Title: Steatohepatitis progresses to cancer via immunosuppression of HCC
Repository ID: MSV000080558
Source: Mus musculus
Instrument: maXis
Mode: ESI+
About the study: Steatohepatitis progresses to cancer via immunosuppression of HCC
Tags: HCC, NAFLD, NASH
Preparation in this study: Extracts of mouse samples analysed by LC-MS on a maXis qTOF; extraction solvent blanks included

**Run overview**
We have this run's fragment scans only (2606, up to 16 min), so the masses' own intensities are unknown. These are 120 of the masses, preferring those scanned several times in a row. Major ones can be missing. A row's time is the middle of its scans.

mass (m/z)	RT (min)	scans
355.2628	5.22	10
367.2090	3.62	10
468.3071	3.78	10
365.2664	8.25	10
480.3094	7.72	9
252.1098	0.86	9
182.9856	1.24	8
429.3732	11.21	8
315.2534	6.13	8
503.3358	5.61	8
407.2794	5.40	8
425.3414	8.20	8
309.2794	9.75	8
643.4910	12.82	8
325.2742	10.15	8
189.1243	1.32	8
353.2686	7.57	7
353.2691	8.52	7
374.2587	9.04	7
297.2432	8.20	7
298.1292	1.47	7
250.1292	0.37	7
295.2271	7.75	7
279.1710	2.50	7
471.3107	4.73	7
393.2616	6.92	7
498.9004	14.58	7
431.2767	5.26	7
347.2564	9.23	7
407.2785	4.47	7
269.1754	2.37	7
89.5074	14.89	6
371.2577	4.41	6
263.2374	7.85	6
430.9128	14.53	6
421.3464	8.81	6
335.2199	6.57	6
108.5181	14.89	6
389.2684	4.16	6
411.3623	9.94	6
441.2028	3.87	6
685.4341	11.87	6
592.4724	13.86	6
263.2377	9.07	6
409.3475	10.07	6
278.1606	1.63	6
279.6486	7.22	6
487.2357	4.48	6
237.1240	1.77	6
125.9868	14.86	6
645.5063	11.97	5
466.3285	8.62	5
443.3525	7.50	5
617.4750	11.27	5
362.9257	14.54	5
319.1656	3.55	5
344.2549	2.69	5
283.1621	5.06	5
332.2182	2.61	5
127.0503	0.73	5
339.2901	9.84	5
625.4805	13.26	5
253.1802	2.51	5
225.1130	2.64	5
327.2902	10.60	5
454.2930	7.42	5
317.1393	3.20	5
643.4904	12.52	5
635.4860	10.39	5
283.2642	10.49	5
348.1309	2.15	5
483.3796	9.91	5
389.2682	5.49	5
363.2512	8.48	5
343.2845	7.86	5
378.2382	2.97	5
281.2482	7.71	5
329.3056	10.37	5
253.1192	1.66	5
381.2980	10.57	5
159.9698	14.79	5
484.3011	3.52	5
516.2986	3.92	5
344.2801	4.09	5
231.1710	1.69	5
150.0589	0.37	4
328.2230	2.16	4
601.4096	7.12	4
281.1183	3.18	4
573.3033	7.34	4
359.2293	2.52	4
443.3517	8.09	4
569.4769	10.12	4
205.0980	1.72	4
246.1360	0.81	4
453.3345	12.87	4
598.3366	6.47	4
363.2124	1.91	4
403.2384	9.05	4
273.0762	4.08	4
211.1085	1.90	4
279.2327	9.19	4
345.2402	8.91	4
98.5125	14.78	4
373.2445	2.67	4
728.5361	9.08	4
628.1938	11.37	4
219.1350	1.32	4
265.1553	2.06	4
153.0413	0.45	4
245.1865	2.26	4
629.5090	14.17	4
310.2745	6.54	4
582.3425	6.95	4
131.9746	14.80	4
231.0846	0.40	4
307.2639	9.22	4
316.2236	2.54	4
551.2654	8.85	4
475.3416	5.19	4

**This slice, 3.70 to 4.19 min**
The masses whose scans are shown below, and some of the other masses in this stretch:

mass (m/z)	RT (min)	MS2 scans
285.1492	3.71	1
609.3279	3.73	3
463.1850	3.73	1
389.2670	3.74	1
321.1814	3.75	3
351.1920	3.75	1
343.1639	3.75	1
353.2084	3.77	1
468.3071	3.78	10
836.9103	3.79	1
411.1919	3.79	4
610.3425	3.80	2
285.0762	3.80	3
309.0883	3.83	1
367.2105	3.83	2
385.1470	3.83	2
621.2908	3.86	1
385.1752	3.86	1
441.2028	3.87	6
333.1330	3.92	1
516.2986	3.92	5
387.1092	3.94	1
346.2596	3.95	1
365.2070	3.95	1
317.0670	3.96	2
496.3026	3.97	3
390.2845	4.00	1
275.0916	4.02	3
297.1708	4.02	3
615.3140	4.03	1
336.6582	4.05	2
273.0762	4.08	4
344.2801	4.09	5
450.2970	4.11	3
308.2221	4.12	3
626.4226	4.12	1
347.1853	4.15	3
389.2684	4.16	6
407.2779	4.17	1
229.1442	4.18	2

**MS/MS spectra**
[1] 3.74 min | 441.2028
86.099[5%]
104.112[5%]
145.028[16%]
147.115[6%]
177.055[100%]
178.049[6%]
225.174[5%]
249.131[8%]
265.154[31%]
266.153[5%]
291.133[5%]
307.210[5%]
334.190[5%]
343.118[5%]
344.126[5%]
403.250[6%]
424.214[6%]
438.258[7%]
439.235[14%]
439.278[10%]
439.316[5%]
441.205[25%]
[M+H]+ of C24H28N2O6; probably Diferuloyl putrescine, COc1cc(C=CC(=O)NCCCCNC(=O)C=Cc2ccc(O)c(OC)c2)ccc1O or a near isomer. Estimated probability 0.75. Class: Cinnamic acids and derivatives.
Fragment ions:
- 145.028 C9H5O2+
- 177.055 C10H9O3+
- 178.049 C9H8NO3+
- 265.154 C14H21N2O3+
- 266.153 C18H20NO+
- 291.133 C15H19N2O4+
- 343.118 C19H19O6+ (C5H10N2 lost)
- 441.205 C24H29N2O6+ precursor
Candidates for C24H28N2O6 [M+H]+, with the chance of each:
- Diferuloyl putrescine, COc1cc(C=CC(=O)NCCCCNC(=O)C=Cc2ccc(O)c(OC)c2)ccc1O 0.43
- COc1ccc(C=CC(=O)NCCCCNC(=O)C=Cc2ccc(OC)c(O)c2)cc1O 0.08
- something else 0.49

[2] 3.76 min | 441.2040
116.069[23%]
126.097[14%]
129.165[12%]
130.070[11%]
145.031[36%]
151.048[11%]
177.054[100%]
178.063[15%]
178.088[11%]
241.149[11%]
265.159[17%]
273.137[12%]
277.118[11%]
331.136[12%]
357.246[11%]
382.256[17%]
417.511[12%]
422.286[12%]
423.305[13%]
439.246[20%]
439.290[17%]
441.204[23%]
Tentatively Diferuloyl putrescine, COc1cc(C=CC(=O)NCCCCNC(=O)C=Cc2ccc(O)c(OC)c2)ccc1O or a related isomer (C24H28N2O6, [M+H]+). Estimated probability 0.58.
Fragment ions:
- 116.069 C5H10NO2+
- 129.165 C9H21+
- 177.054 C10H9O3+
- 178.088 C10H12NO2+
- 265.159 C19H21O+
- 277.118 C14H17N2O4+
- 331.136 C22H19O3+
- 441.204 C24H29N2O6+ precursor
Candidates for C24H28N2O6 [M+H]+, with the chance of each:
- Diferuloyl putrescine, COc1cc(C=CC(=O)NCCCCNC(=O)C=Cc2ccc(O)c(OC)c2)ccc1O 0.43
- something else 0.57

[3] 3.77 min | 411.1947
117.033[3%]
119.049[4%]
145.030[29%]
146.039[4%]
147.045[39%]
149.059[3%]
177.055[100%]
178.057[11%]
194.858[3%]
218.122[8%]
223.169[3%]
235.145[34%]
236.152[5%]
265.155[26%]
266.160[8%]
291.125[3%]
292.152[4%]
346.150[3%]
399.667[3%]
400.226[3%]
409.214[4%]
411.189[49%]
[M+H]+ of C23H26N2O5; best candidate, uncertain: COc1cc(C=CC(=O)NCCCCNC(=O)C=Cc2ccc(O)cc2)ccc1O. Estimated probability 0.69. Class: Cinnamic acids and derivatives.
Fragment ions:
- 119.049 C8H7O+
- 145.030 C9H5O2+
- 147.045 C9H7O2+
- 177.055 C10H9O3+
- 235.145 C13H19N2O2+
- 265.155 C14H21N2O3+
- 411.189 C23H27N2O5+ precursor
Candidates for C23H26N2O5 [M+H]+, with the chance of each:
- COc1cc(C=CC(=O)NCCCCNC(=O)C=Cc2ccc(O)cc2)ccc1O 0.69
- Coumaroyl feruloylputrescine, COc1cc(C=CC(=O)N(CCCCN)C(=O)C=Cc2ccc(O)cc2)ccc1O 0.04
- something else 0.27

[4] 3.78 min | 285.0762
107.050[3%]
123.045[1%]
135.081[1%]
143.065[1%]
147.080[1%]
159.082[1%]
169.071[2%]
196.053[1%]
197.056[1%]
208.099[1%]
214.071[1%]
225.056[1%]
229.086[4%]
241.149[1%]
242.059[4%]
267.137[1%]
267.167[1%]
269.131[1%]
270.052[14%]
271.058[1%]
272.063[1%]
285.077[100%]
Ion C16H13O5+, likely [M+H]+ of C16H12O5; structure open. Estimated probability 0.91.
Fragment ions:
- 107.050 C7H7O+
- 123.045 C7H7O2+
- 225.056 C14H9O3+ (C2H4O2 lost)
- 229.086 C14H13O3+ (C2O2 lost)
- 285.077 C16H13O5+ precursor
Candidates, with the chance of each:
- Glycitein, COc1cc2c(=O)c(-c3ccc(O)cc3)coc2cc1O as [M+H]+ 0.07
- biochanin A, COc1ccc(-c2coc3cc(O)cc(O)c3c2=O)cc1 as [M+H]+ 0.04
- 2-(3-hydroxy-4-methoxyphenyl)chromenylium-5,7-diol, COc1ccc(-c2ccc3c(O)cc(O)cc3[o+]2)cc1O as [M]+ 0.04
- Physcion, COc1cc(O)c2c(c1)C(=O)c1cc(C)cc(O)c1C2=O as [M+H]+ 0.03
- something else 0.82

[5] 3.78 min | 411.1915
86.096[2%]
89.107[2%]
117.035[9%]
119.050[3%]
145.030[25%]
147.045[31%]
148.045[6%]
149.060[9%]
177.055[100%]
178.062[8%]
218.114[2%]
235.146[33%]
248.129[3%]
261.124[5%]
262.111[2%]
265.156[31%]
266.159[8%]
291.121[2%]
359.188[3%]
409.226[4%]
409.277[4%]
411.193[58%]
Likely COc1cc(C=CC(=O)NCCCCNC(=O)C=Cc2ccc(O)cc2)ccc1O (C23H26N2O5, [M+H]+). Estimated probability 0.71. Class: Cinnamic acids and derivatives.
Fragment ions:
- 117.035 C8H5O+
- 145.030 C9H5O2+
- 147.045 C9H7O2+ coumaroyl acylium
- 149.060 C9H9O2+
- 177.055 C10H9O3+ feruloyl acylium
- 235.146 C13H19N2O2+ (piece *NCCCCNC(=O)C=Cc1ccc(O)cc1)
- 261.124 C14H17N2O3+
- 265.156 C14H21N2O3+
- 411.193 C23H27N2O5+ precursor
Candidates for C23H26N2O5 [M+H]+, with the chance of each:
- COc1cc(C=CC(=O)NCCCCNC(=O)C=Cc2ccc(O)cc2)ccc1O 0.71
- Coumaroyl feruloylputrescine, COc1cc(C=CC(=O)N(CCCCN)C(=O)C=Cc2ccc(O)cc2)ccc1O 0.04
- something else 0.25

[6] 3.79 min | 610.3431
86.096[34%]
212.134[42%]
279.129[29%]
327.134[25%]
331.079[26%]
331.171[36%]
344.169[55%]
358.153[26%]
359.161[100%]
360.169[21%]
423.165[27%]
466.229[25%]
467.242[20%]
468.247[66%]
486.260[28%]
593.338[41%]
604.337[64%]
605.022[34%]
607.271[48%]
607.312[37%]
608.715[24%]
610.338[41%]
Low-mass fragments fit 86.096 C5H12N+. Possible markers: 86.096 (leucine or isoleucine immonium).

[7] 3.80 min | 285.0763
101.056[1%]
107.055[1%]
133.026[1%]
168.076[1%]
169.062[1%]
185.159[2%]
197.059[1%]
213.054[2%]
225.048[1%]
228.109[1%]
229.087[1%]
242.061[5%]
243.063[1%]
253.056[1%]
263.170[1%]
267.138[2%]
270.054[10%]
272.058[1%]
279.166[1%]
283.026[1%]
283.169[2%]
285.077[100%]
Ion formula C16H13O5+; adduct and structure open.

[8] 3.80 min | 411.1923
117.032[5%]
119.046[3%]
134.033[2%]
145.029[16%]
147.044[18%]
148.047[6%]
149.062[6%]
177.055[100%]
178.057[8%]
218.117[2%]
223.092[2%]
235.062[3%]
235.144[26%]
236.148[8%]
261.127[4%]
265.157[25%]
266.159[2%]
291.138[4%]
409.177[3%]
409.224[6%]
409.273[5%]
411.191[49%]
Likely COc1cc(C=CC(=O)NCCCCNC(=O)C=Cc2ccc(O)cc2)ccc1O (C23H26N2O5, [M+H]+). Estimated probability 0.70. Class: Cinnamic acids and derivatives.
Fragment ions:
- 145.029 C9H5O2+
- 147.044 C9H7O2+ coumaroyl acylium
- 177.055 C10H9O3+ feruloyl acylium
- 235.144 C13H19N2O2+ (piece *NCCCCNC(=O)C=Cc1ccc(O)cc1)
- 265.157 C14H21N2O3+
- 291.138 C20H19O2+
- 411.191 C23H27N2O5+ precursor
Candidates for C23H26N2O5 [M+H]+, with the chance of each:
- COc1cc(C=CC(=O)NCCCCNC(=O)C=Cc2ccc(O)cc2)ccc1O 0.70
- Coumaroyl feruloylputrescine, COc1cc(C=CC(=O)N(CCCCN)C(=O)C=Cc2ccc(O)cc2)ccc1O 0.04
- something else 0.26

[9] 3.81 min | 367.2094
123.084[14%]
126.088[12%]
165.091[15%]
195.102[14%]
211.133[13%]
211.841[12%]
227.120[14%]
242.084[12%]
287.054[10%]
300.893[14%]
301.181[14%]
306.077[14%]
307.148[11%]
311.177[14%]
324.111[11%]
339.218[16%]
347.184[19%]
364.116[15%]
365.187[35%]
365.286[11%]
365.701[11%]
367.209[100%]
Tentative composition C20H31O6+. This scan alone may not settle the call.

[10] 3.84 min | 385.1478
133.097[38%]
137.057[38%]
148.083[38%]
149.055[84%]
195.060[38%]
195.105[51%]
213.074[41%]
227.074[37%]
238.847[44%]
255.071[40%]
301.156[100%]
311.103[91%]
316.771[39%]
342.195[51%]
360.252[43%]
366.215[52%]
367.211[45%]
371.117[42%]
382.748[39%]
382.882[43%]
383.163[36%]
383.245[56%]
Tentative composition C16H26NaO9+. This scan alone may not settle the call.

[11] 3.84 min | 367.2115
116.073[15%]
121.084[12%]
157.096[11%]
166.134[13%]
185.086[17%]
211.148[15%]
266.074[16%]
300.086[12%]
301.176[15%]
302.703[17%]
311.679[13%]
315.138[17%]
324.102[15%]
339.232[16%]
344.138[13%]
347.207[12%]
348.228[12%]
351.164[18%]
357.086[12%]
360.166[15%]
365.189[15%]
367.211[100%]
Tentative composition C20H31O6+. Another ion of the same compound would help confirm this. Much of the strong signal is not assigned to this ion.

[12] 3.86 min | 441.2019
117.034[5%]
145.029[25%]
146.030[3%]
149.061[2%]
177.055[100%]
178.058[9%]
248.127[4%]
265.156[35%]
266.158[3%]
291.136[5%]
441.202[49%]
Diferuloyl putrescine, C24H28N2O6, [M+H]+, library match (level 2). SMILES COc1cc(C=CC(=O)NCCCCNC(=O)C=Cc2ccc(O)c(OC)c2)ccc1O. Compound class: Benzenoids / Phenols.
Fragment ions:
- 117.034 C8H5O+
- 145.029 C9H5O2+
- 149.061 C9H9O2+ (piece *C=Cc1ccc(O)c(OC)c1)
- 177.055 C10H9O3+ feruloyl acylium
- 248.127 C14H18NO3+ (piece *CCCCNC(=O)C=Cc1ccc(O)c(OC)c1)
- 265.156 C14H21N2O3+ (piece *NCCCCNC(=O)C=Cc1ccc(O)c(OC)c1)
- 291.136 C15H19N2O4+ (piece *C(=O)NCCCCNC(=O)C=Cc1ccc(O)c(OC)c1)
- 441.202 C24H29N2O6+ precursor

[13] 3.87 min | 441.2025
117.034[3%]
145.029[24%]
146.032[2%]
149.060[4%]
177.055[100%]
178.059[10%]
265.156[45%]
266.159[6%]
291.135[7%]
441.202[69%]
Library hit: Diferuloyl putrescine; C24H28N2O6; [M+H]+; COc1cc(C=CC(=O)NCCCCNC(=O)C=Cc2ccc(O)c(OC)c2)ccc1O. (Phenols).
Fragment ions:
- 117.034 C8H5O+
- 145.029 C9H5O2+
- 149.060 C9H9O2+ (piece *C=Cc1ccc(O)c(OC)c1)
- 177.055 C10H9O3+ feruloyl acylium
- 265.156 C14H21N2O3+ (piece *NCCCCNC(=O)C=Cc1ccc(O)c(OC)c1)
- 291.135 C15H19N2O4+ (piece *C(=O)NCCCCNC(=O)C=Cc1ccc(O)c(OC)c1)
- 441.202 C24H29N2O6+ precursor

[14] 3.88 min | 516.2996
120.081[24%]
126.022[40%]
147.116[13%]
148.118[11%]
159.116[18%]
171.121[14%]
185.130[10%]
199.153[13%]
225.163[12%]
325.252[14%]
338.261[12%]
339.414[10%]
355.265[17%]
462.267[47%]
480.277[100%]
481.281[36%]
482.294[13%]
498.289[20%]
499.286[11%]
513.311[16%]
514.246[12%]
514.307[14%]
Tentatively taurohyocholic acid, CC(CCC(=O)NCCS(=O)(=O)O)C1CCC2C3C(O)C(O)C4CC(O)CCC4(C)C3CCC12C or a related isomer (C26H45NO7S, [M+H]+). Estimated probability 0.54. Class: Steroids and steroid derivatives.
Fragment ions:
- 120.081 C8H10N+
- 126.022 C2H8NO3S+
- 159.116 C12H15+
- 171.121 C10H19S+
- 199.153 C12H23S+
- 225.163 C17H21+
- 325.252 C23H33O+
- 462.267 C26H40NO4S+ (3 H2O lost)
- 480.277 C26H42NO5S+ (2 H2O lost)
- 498.289 C26H44NO6S+ (H2O lost)
Candidates for C26H45NO7S [M+H]+, with the chance of each:
- taurohyocholic acid, CC(CCC(=O)NCCS(=O)(=O)O)C1CCC2C3C(O)C(O)C4CC(O)CCC4(C)C3CCC12C 0.07
- CC(CCC(=O)NCCS(=O)(=O)O)C1CCC2C3(O)CCC4CC(O)CCC4(C)C3CC(O)C12C 0.07
- something else 0.86

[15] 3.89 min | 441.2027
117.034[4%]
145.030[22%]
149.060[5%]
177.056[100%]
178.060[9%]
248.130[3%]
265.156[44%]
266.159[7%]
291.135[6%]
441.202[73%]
[M+H]+, C24H28N2O6, COc1cc(C=CC(=O)NCCCCNC(=O)C=Cc2ccc(O)c(OC)c2)ccc1O, Diferuloyl putrescine [level 2]. Belongs to Benzenoids > Phenols.
Fragment ions:
- 117.034 C8H5O+
- 145.030 C9H5O2+
- 149.060 C9H9O2+ (piece *C=Cc1ccc(O)c(OC)c1)
- 177.056 C10H9O3+ feruloyl acylium
- 248.130 C14H18NO3+ (piece *CCCCNC(=O)C=Cc1ccc(O)c(OC)c1)
- 265.156 C14H21N2O3+ (piece *NCCCCNC(=O)C=Cc1ccc(O)c(OC)c1)
- 291.135 C15H19N2O4+ (piece *C(=O)NCCCCNC(=O)C=Cc1ccc(O)c(OC)c1)
- 441.202 C24H29N2O6+ precursor

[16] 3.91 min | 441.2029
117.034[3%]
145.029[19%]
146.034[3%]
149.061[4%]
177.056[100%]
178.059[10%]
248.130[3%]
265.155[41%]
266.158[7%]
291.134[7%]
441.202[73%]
[M+H]+, C24H28N2O6, COc1cc(C=CC(=O)NCCCCNC(=O)C=Cc2ccc(O)c(OC)c2)ccc1O, Diferuloyl putrescine [level 2]. Class: Benzenoids / Phenols.
Fragment ions:
- 117.034 C8H5O+
- 145.029 C9H5O2+
- 149.061 C9H9O2+ (piece *C=Cc1ccc(O)c(OC)c1)
- 177.056 C10H9O3+ feruloyl acylium
- 248.130 C14H18NO3+ (piece *CCCCNC(=O)C=Cc1ccc(O)c(OC)c1)
- 265.155 C14H21N2O3+ (piece *NCCCCNC(=O)C=Cc1ccc(O)c(OC)c1)
- 291.134 C15H19N2O4+ (piece *C(=O)NCCCCNC(=O)C=Cc1ccc(O)c(OC)c1)
- 441.202 C24H29N2O6+ precursor

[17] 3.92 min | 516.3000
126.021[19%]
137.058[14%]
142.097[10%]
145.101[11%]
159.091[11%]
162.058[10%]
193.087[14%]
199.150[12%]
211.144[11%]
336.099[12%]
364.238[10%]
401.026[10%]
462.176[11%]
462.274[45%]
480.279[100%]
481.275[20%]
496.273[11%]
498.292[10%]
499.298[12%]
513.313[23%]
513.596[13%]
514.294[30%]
Ion formula C26H46NO7S+; adduct and structure open.

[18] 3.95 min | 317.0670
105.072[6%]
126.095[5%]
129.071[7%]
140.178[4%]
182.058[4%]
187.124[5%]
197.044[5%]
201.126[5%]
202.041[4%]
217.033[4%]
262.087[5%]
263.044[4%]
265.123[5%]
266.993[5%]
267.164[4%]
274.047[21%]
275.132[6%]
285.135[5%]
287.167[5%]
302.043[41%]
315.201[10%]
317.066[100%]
Tentative composition C16H13O7+.

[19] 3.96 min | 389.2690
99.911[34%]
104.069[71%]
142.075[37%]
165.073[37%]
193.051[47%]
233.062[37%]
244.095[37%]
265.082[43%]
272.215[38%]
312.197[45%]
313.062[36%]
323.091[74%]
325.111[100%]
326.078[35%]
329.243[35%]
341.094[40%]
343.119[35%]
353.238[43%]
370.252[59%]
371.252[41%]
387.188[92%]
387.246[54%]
Low-mass fragments fit 104.069 C4H10NO2+.

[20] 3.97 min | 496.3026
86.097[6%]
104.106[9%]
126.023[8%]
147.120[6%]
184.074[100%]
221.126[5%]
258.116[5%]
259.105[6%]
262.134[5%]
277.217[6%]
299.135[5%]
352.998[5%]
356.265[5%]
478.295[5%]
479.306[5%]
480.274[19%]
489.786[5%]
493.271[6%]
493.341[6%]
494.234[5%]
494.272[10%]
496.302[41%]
Ion C23H47NO8P+, likely [M+H]+ of C23H46NO8P; structure open. Estimated probability 0.73. Class: Glycerophospholipids.
Fragment ions:
- 86.097 C5H12N+
- 104.106 C5H14NO+
- 184.074 C5H15NO4P+
- 478.295 C23H45NO7P+ (H2O lost)
- 480.274 C22H43NO8P+ (CH4 lost)
- 496.302 C23H47NO8P+ precursor

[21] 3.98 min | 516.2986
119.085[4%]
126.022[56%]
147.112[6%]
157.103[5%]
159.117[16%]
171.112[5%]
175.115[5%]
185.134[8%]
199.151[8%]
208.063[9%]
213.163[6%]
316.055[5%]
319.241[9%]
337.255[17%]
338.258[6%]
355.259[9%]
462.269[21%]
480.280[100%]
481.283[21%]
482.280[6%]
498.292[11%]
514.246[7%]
[M+H]+ of C26H45NO7S; best candidate, uncertain: taurohyocholic acid, CC(CCC(=O)NCCS(=O)(=O)O)C1CCC2C3C(O)C(O)C4CC(O)CCC4(C)C3CCC12C. Estimated probability 0.55. Class: Steroids and steroid derivatives.
Fragment ions:
- 119.085 C9H11+
- 126.022 C2H8NO3S+
- 159.117 C12H15+
- 175.115 C9H19OS+
- 185.134 C14H17+
- 199.151 C12H23S+
- 208.063 C7H14NO4S+
- 213.163 C16H21+
- 319.241 C24H31+
- 462.269 C26H40NO4S+ (3 H2O lost)
- 480.280 C26H42NO5S+ (2 H2O lost)
- 498.292 C26H44NO6S+ (H2O lost)
Candidates for C26H45NO7S [M+H]+, with the chance of each:
- taurohyocholic acid, CC(CCC(=O)NCCS(=O)(=O)O)C1CCC2C3C(O)C(O)C4CC(O)CCC4(C)C3CCC12C 0.55
- CC(CCC(=O)NCCS(=O)(=O)O)C1CCC2C3CC(O)C4CC(O)CCC4(C)C3CC(O)C12C 0.07
- CC(CCC(=O)NCCS(=O)(=O)O)C1CCC2C3(O)CCC4CC(O)CCC4(C)C3CC(O)C12C 0.05
- something else 0.33

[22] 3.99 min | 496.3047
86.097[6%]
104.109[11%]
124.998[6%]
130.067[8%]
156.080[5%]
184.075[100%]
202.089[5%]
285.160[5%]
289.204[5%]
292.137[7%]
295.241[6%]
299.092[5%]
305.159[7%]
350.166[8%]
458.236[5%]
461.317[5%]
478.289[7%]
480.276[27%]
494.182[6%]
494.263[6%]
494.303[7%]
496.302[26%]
Tentative composition C23H47NO8P+. Estimated probability 0.61. Class: Glycerophospholipids.
Fragment ions:
- 86.097 C5H12N+
- 104.109 C5H14NO+
- 156.080 C4H15NO3P+
- 289.204 C15H29O5+
- 299.092 C10H20O8P+
- 480.276 C22H43NO8P+ (CH4 lost)
- 496.302 C23H47NO8P+ precursor

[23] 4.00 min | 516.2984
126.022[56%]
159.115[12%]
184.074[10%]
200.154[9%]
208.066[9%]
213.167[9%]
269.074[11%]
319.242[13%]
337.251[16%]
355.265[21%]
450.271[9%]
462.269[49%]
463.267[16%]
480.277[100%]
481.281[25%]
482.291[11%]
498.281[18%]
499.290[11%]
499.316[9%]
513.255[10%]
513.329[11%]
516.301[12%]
[M+H]+ of C26H45NO7S; best candidate, uncertain: taurohyocholic acid, CC(CCC(=O)NCCS(=O)(=O)O)C1CCC2C3C(O)C(O)C4CC(O)CCC4(C)C3CCC12C. Estimated probability 0.53. Class: Steroids and steroid derivatives.
Fragment ions:
- 126.022 C2H8NO3S+
- 208.066 C7H14NO4S+
- 213.167 C13H25S+
- 319.242 C24H31+
- 337.251 C24H33O+
- 450.271 C25H40NO4S+
- 462.269 C26H40NO4S+ (3 H2O lost)
- 480.277 C26H42NO5S+ (2 H2O lost)
- 516.301 C26H46NO7S+ precursor
Candidates for C26H45NO7S [M+H]+, with the chance of each:
- taurohyocholic acid, CC(CCC(=O)NCCS(=O)(=O)O)C1CCC2C3C(O)C(O)C4CC(O)CCC4(C)C3CCC12C 0.53
- CC(CCC(=O)NCCS(=O)(=O)O)C1CCC2C3CC(O)C4CC(O)CCC4(C)C3CC(O)C12C 0.07
- CC(CCC(=O)NCCS(=O)(=O)O)C1CCC2C3(O)CCC4CC(O)CCC4(C)C3CC(O)C12C 0.05
- something else 0.35

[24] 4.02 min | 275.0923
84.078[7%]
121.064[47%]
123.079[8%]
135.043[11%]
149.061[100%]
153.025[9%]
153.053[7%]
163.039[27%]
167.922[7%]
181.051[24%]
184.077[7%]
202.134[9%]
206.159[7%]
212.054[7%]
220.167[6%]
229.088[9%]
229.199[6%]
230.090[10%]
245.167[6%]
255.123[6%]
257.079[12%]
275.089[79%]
Ion C15H15O5+, likely [M+H]+ of C15H14O5; structure open. Estimated probability 0.79.
Fragment ions:
- 121.064 C8H9O+
- 149.061 C9H9O2+
- 163.039 C9H7O3+
- 181.051 C9H9O4+ (C6H6O lost)
- 229.088 C14H13O3+ (CH2O2 lost)
- 257.079 C15H13O4+ (H2O lost)
- 275.089 C15H15O5+ precursor

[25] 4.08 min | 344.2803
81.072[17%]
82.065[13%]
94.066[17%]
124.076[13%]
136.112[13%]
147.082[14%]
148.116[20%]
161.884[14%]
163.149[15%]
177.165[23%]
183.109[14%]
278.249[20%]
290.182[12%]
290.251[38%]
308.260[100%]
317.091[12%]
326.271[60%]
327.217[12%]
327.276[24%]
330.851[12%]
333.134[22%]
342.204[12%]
Ion formula C19H38NO4+; adduct and structure open. Estimated probability 0.99.
Fragment ions:
- 82.065 C5H8N+
- 94.066 C6H8N+
- 124.076 C7H10NO+
- 136.112 C9H14N+
- 147.082 C10H11O+
- 163.149 C12H19+
- 177.165 C13H21+
- 278.249 C18H32NO+
- 290.251 C19H32NO+ (3 H2O lost)
- 308.260 C19H34NO2+ (2 H2O lost)
- 326.271 C19H36NO3+ (H2O lost)

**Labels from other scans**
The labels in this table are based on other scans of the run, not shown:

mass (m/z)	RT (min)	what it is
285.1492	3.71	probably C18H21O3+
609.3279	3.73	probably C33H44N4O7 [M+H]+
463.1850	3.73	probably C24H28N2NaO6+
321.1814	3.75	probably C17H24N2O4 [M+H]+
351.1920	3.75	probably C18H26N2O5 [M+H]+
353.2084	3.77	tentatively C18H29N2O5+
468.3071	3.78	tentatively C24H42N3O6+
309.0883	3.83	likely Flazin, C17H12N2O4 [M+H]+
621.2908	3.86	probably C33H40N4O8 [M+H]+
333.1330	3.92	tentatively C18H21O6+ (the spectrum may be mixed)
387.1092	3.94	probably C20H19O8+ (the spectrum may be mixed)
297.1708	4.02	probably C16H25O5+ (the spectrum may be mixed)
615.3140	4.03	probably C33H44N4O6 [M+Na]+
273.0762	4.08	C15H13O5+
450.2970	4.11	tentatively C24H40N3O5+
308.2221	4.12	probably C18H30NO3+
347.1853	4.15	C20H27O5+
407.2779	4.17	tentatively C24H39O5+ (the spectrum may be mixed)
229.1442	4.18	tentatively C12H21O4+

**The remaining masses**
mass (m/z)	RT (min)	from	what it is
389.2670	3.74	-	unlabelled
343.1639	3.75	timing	probably [M+Na]+ of the molecule that gives 321.1814 (C17H24N2O4)
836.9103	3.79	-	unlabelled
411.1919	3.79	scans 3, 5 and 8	likely COc1cc(C=CC(=O)NCCCCNC(=O)C=Cc2ccc(O)cc2)ccc1O, C23H26N2O5 [M+H]+
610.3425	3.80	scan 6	unlabelled
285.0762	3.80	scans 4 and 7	probably C16H12O5 [M+H]+
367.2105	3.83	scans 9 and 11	tentatively C20H31O6+
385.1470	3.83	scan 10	tentatively C16H26NaO9+
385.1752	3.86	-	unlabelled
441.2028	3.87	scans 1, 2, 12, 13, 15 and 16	likely Diferuloyl putrescine or an isomer, C24H28N2O6 [M+H]+
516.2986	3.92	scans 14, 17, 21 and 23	tentatively taurohyocholic acid or an isomer, C26H45NO7S [M+H]+
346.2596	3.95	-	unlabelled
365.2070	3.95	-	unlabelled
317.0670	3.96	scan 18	tentatively C16H13O7+
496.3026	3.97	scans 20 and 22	probably C23H46NO8P [M+H]+
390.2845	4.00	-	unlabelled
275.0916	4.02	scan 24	probably C15H14O5 [M+H]+
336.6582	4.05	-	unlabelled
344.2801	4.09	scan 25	C19H38NO4+
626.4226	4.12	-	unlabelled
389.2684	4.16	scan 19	unlabelled

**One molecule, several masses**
- At 3.75 min, 2 masses probably come from one molecule, C17H24N2O4: 321.1814 [M+H]+ and 343.1639 [M+Na]+.